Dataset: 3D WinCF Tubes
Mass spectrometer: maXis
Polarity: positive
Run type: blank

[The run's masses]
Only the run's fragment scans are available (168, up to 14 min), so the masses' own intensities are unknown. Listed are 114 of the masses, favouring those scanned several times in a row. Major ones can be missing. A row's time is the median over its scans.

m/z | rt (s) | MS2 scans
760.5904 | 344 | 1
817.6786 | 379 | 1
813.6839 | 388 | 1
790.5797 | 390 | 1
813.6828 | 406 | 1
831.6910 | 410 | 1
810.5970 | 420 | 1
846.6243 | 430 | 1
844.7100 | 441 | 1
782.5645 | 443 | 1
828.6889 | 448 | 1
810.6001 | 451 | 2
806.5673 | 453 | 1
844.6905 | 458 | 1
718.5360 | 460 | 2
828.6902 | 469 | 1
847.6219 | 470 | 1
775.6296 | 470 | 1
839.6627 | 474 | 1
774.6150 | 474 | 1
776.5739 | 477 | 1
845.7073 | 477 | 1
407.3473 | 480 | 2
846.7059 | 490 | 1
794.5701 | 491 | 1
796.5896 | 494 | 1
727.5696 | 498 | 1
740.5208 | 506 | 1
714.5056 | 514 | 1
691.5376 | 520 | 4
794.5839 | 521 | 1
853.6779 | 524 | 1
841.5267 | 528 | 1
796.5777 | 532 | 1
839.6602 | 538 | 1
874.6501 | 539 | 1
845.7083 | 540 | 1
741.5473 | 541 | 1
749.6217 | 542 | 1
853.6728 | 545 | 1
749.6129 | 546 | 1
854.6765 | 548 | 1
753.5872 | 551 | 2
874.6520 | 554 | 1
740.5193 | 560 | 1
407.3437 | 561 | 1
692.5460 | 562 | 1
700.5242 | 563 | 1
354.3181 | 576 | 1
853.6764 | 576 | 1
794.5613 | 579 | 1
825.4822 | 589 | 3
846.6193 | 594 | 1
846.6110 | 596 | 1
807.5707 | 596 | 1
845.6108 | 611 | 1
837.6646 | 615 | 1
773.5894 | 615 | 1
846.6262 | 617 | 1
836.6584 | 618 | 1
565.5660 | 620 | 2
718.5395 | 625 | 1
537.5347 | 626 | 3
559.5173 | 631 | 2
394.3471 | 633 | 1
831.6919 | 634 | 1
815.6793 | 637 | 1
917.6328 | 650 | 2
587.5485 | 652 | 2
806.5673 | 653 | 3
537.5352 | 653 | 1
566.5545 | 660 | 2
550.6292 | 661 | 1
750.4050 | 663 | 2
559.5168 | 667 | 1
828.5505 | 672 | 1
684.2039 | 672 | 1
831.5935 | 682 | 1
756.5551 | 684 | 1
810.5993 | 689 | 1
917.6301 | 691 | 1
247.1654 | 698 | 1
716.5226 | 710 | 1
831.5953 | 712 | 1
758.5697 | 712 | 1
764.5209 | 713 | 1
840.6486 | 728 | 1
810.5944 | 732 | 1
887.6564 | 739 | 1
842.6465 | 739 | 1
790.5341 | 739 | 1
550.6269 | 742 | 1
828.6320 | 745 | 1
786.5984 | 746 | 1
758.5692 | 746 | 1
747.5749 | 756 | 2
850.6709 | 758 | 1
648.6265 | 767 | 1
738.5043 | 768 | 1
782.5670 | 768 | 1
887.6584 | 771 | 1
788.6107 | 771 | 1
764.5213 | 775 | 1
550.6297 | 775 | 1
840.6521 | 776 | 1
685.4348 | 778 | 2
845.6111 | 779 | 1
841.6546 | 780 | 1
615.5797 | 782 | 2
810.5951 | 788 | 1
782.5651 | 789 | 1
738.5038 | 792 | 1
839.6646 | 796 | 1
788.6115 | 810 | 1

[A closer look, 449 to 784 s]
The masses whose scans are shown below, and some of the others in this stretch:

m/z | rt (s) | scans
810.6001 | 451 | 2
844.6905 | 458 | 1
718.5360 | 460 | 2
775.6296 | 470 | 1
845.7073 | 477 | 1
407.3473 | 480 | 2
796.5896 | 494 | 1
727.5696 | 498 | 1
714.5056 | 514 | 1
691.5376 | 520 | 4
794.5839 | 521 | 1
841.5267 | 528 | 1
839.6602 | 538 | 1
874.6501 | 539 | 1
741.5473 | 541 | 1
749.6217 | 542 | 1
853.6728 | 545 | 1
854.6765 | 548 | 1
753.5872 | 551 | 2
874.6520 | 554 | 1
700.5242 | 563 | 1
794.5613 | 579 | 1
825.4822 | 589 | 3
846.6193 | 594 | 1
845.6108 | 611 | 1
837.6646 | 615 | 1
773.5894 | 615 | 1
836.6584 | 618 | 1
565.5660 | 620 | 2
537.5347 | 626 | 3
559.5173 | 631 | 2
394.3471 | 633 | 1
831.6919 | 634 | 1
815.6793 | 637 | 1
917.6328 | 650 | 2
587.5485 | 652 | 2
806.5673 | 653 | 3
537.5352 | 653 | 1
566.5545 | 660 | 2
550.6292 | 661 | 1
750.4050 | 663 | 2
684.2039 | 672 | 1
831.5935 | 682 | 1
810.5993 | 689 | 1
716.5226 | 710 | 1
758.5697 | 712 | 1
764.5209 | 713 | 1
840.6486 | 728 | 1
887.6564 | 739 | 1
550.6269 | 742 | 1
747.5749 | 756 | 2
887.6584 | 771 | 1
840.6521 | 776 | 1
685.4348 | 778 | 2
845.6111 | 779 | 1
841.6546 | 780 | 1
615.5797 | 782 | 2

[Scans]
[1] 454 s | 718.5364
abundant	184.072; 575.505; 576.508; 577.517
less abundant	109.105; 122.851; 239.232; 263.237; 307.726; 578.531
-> Fragment formulas: 577.517 C37H69O4+, 576.508 C33H71NO4P+, 575.505 C37H67O4+, 263.237 C18H31O+. Ion formula probably C39H77NO8P+. Likely class: Glycerophospholipids.

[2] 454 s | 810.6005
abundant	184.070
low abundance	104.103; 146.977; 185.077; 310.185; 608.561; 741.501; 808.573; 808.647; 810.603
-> Ion formula C46H85NO8P+; adduct and structure open.

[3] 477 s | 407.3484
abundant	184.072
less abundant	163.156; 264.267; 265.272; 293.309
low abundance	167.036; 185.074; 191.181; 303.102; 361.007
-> No annotation.

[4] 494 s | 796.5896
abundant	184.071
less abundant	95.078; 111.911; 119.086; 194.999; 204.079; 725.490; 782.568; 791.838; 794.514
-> Ion formula probably C45H83NO8P+. A better scan would help confirm this.

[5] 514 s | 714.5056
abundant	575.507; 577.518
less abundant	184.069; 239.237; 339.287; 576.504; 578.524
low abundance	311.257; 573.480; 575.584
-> Assigned ions: 577.518 C37H69O4+, 339.287 C21H39O3+, 311.257 C19H35O3+, 239.237 C16H31O+. Ion formula probably C39H73NO8P+. Likely class: Glycerophospholipids.

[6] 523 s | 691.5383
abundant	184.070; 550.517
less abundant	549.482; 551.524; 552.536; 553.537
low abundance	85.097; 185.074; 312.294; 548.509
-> Ion formula probably C37H76N2O7P+. This spectrum alone may not be enough to confirm it.

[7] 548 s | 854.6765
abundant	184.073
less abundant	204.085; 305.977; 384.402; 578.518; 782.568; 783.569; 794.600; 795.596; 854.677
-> Ion formula probably C49H94N2O7P+. What was isolated is the M+1 isotope of that ion.

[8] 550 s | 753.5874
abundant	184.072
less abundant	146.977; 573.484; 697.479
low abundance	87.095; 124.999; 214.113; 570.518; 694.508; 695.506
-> Assigned product ions: 695.506 C39H72N2O6P+, 124.999 C2H6O4P+. Ion formula probably C43H82N2O6P+.

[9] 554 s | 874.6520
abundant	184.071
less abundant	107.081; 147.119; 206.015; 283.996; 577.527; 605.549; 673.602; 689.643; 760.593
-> Fragments: 689.643 C45H85O4+, 577.527 C34H74O4P+. Tentatively the lipid PS 42:1 (C48H92NO10P, [M+H]+).

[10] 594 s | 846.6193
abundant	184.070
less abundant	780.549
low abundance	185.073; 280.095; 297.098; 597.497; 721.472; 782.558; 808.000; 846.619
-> Peaks explained: 780.549 C44H79NO8P+, 597.497 C36H70O4P+. Ion formula probably C46H89NO10P+.

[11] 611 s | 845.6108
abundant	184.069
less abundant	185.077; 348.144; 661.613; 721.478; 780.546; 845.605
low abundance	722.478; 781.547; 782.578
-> No annotation.

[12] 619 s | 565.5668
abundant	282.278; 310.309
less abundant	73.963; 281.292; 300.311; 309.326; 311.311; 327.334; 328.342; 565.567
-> [M+H]+ of C36H72N2O2; a weak lead is N-[2-(hexadecanoylamino)ethyl]octadecanamide, CCCCCCCCCCCCCCCCCC(=O)NCCNC(=O)CCCCCCCCCCCCCCC or something close to it. A better scan would help confirm this.

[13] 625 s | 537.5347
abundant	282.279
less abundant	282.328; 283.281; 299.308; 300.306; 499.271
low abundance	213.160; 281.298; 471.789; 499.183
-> Peaks explained: 282.279 C18H36NO+, 213.160 C11H21N2O2+. Ion formula probably C34H69N2O2+. Much of the strong signal is not assigned to this ion.

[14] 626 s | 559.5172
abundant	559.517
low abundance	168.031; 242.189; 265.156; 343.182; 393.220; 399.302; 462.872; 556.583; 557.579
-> Ion formula probably C34H68N2NaO2+. Another ion of the same compound would help confirm this.

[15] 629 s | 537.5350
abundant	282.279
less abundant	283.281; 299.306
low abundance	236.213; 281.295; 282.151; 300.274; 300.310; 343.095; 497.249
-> Fragments: 299.306 C18H39N2O+, 282.279 C18H36NO+, 281.295 C18H37N2+. Ion formula probably C34H69N2O2+.
Structure candidates for C34H68N2O2 [M+H]+, most likely first:
N-[2-(hexadecanoylamino)ethyl]hexadecanamide, CCCCCCCCCCCCCCCC(=O)NCCNC(=O)CCCCCCCCCCCCCCC 0.20
other 0.80

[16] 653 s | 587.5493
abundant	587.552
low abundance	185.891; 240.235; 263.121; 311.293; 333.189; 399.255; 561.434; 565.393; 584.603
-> Ion formula probably C36H72N2NaO2+. Another ion of the same compound would help confirm this.

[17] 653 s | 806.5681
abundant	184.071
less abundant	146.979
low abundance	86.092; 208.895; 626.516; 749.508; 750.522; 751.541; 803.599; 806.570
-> Ion formula probably C46H81NO8P+.

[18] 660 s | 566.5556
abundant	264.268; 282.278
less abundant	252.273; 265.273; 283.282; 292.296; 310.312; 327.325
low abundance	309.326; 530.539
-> Tentatively the lipid Cer 36:1;O2 (C36H71NO3, [M+H]+). A better scan would help confirm this.

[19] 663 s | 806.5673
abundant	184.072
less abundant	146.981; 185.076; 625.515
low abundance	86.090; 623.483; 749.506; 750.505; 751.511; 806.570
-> Fragment formulas: 750.505 C42H73NO8P+, 749.506 C43H74O8P+. Likely the lipid PC 38:6 (C46H80NO8P, [M+H]+).

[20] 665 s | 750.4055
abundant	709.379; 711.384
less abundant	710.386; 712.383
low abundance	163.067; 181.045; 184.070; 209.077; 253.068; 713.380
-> Unknown.

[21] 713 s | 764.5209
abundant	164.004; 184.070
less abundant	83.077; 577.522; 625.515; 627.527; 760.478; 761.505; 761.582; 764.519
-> Ion formula probably C43H75NO8P+.

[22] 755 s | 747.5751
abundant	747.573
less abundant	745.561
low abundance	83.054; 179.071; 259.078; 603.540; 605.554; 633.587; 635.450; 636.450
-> Ion formula probably C43H80NaO8+. Another ion of the same compound would help confirm this.

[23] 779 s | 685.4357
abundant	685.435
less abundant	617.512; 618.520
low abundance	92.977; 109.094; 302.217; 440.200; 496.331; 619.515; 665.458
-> Ion formula probably C42H63NaO4P+. Another ion of the same compound would help confirm this.

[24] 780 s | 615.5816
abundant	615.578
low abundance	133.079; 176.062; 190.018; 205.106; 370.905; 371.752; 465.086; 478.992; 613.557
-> Ion formula probably C38H76N2NaO2+. Another ion of the same compound would help confirm this.

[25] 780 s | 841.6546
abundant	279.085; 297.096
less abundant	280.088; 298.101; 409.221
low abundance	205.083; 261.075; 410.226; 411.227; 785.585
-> Assigned product ions: 297.096 C14H17O7+, 279.085 C14H15O6+. Ion formula probably C52H89O8+.

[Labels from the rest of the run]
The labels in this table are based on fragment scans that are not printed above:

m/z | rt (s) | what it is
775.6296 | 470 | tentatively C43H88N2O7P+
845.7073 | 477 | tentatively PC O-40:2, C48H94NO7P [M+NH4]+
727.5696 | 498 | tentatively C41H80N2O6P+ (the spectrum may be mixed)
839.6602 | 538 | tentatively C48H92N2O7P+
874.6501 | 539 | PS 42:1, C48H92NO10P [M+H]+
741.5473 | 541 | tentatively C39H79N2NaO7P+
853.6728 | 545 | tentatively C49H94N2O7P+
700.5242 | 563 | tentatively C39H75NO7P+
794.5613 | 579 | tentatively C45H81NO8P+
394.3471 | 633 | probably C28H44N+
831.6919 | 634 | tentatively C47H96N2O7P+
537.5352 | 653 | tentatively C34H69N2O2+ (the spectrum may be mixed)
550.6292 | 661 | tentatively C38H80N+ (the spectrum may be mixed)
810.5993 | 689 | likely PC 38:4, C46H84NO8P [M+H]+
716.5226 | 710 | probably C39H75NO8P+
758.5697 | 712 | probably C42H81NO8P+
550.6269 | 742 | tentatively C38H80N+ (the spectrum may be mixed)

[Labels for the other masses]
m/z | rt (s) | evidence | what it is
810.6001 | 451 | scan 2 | probably C46H85NO8P+
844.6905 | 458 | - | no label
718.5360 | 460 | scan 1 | tentatively C39H77NO8P+
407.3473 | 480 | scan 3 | no label
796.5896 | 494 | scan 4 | tentatively C45H83NO8P+
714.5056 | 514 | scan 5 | tentatively C39H73NO8P+
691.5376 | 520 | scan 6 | tentatively C37H76N2O7P+
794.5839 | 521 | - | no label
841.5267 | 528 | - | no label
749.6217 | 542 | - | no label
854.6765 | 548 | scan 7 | perhaps an isotope peak of C49H94N2O7P+
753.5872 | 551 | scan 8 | tentatively C43H82N2O6P+
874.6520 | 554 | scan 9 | tentatively PS 42:1, C48H92NO10P [M+H]+
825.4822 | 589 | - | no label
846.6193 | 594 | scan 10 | tentatively C46H89NO10P+
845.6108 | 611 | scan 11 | no label
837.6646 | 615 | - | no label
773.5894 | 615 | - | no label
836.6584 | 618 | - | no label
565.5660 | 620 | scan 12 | tentatively N-[2-(hexadecanoylamino)ethyl]octadecanamide or an isomer, C36H72N2O2 [M+H]+, usually a lab contaminant
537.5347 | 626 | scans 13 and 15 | tentatively C34H69N2O2+ (the spectrum may be mixed)
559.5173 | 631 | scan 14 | tentatively C34H68N2NaO2+
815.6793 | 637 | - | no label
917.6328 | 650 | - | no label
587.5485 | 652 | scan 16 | tentatively C36H72N2NaO2+
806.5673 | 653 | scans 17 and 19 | likely PC 38:6, C46H80NO8P [M+H]+
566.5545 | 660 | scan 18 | tentatively Cer 36:1;O2, C36H71NO3 [M+H]+
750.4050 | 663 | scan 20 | no label
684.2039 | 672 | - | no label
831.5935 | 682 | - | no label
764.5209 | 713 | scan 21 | tentatively C43H75NO8P+
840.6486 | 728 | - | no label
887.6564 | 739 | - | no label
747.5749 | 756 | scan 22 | tentatively C43H80NaO8+
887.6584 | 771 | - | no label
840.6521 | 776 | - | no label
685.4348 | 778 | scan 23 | tentatively C42H63NaO4P+
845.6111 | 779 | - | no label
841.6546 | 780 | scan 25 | tentatively C52H89O8+
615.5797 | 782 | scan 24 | tentatively C38H76N2NaO2+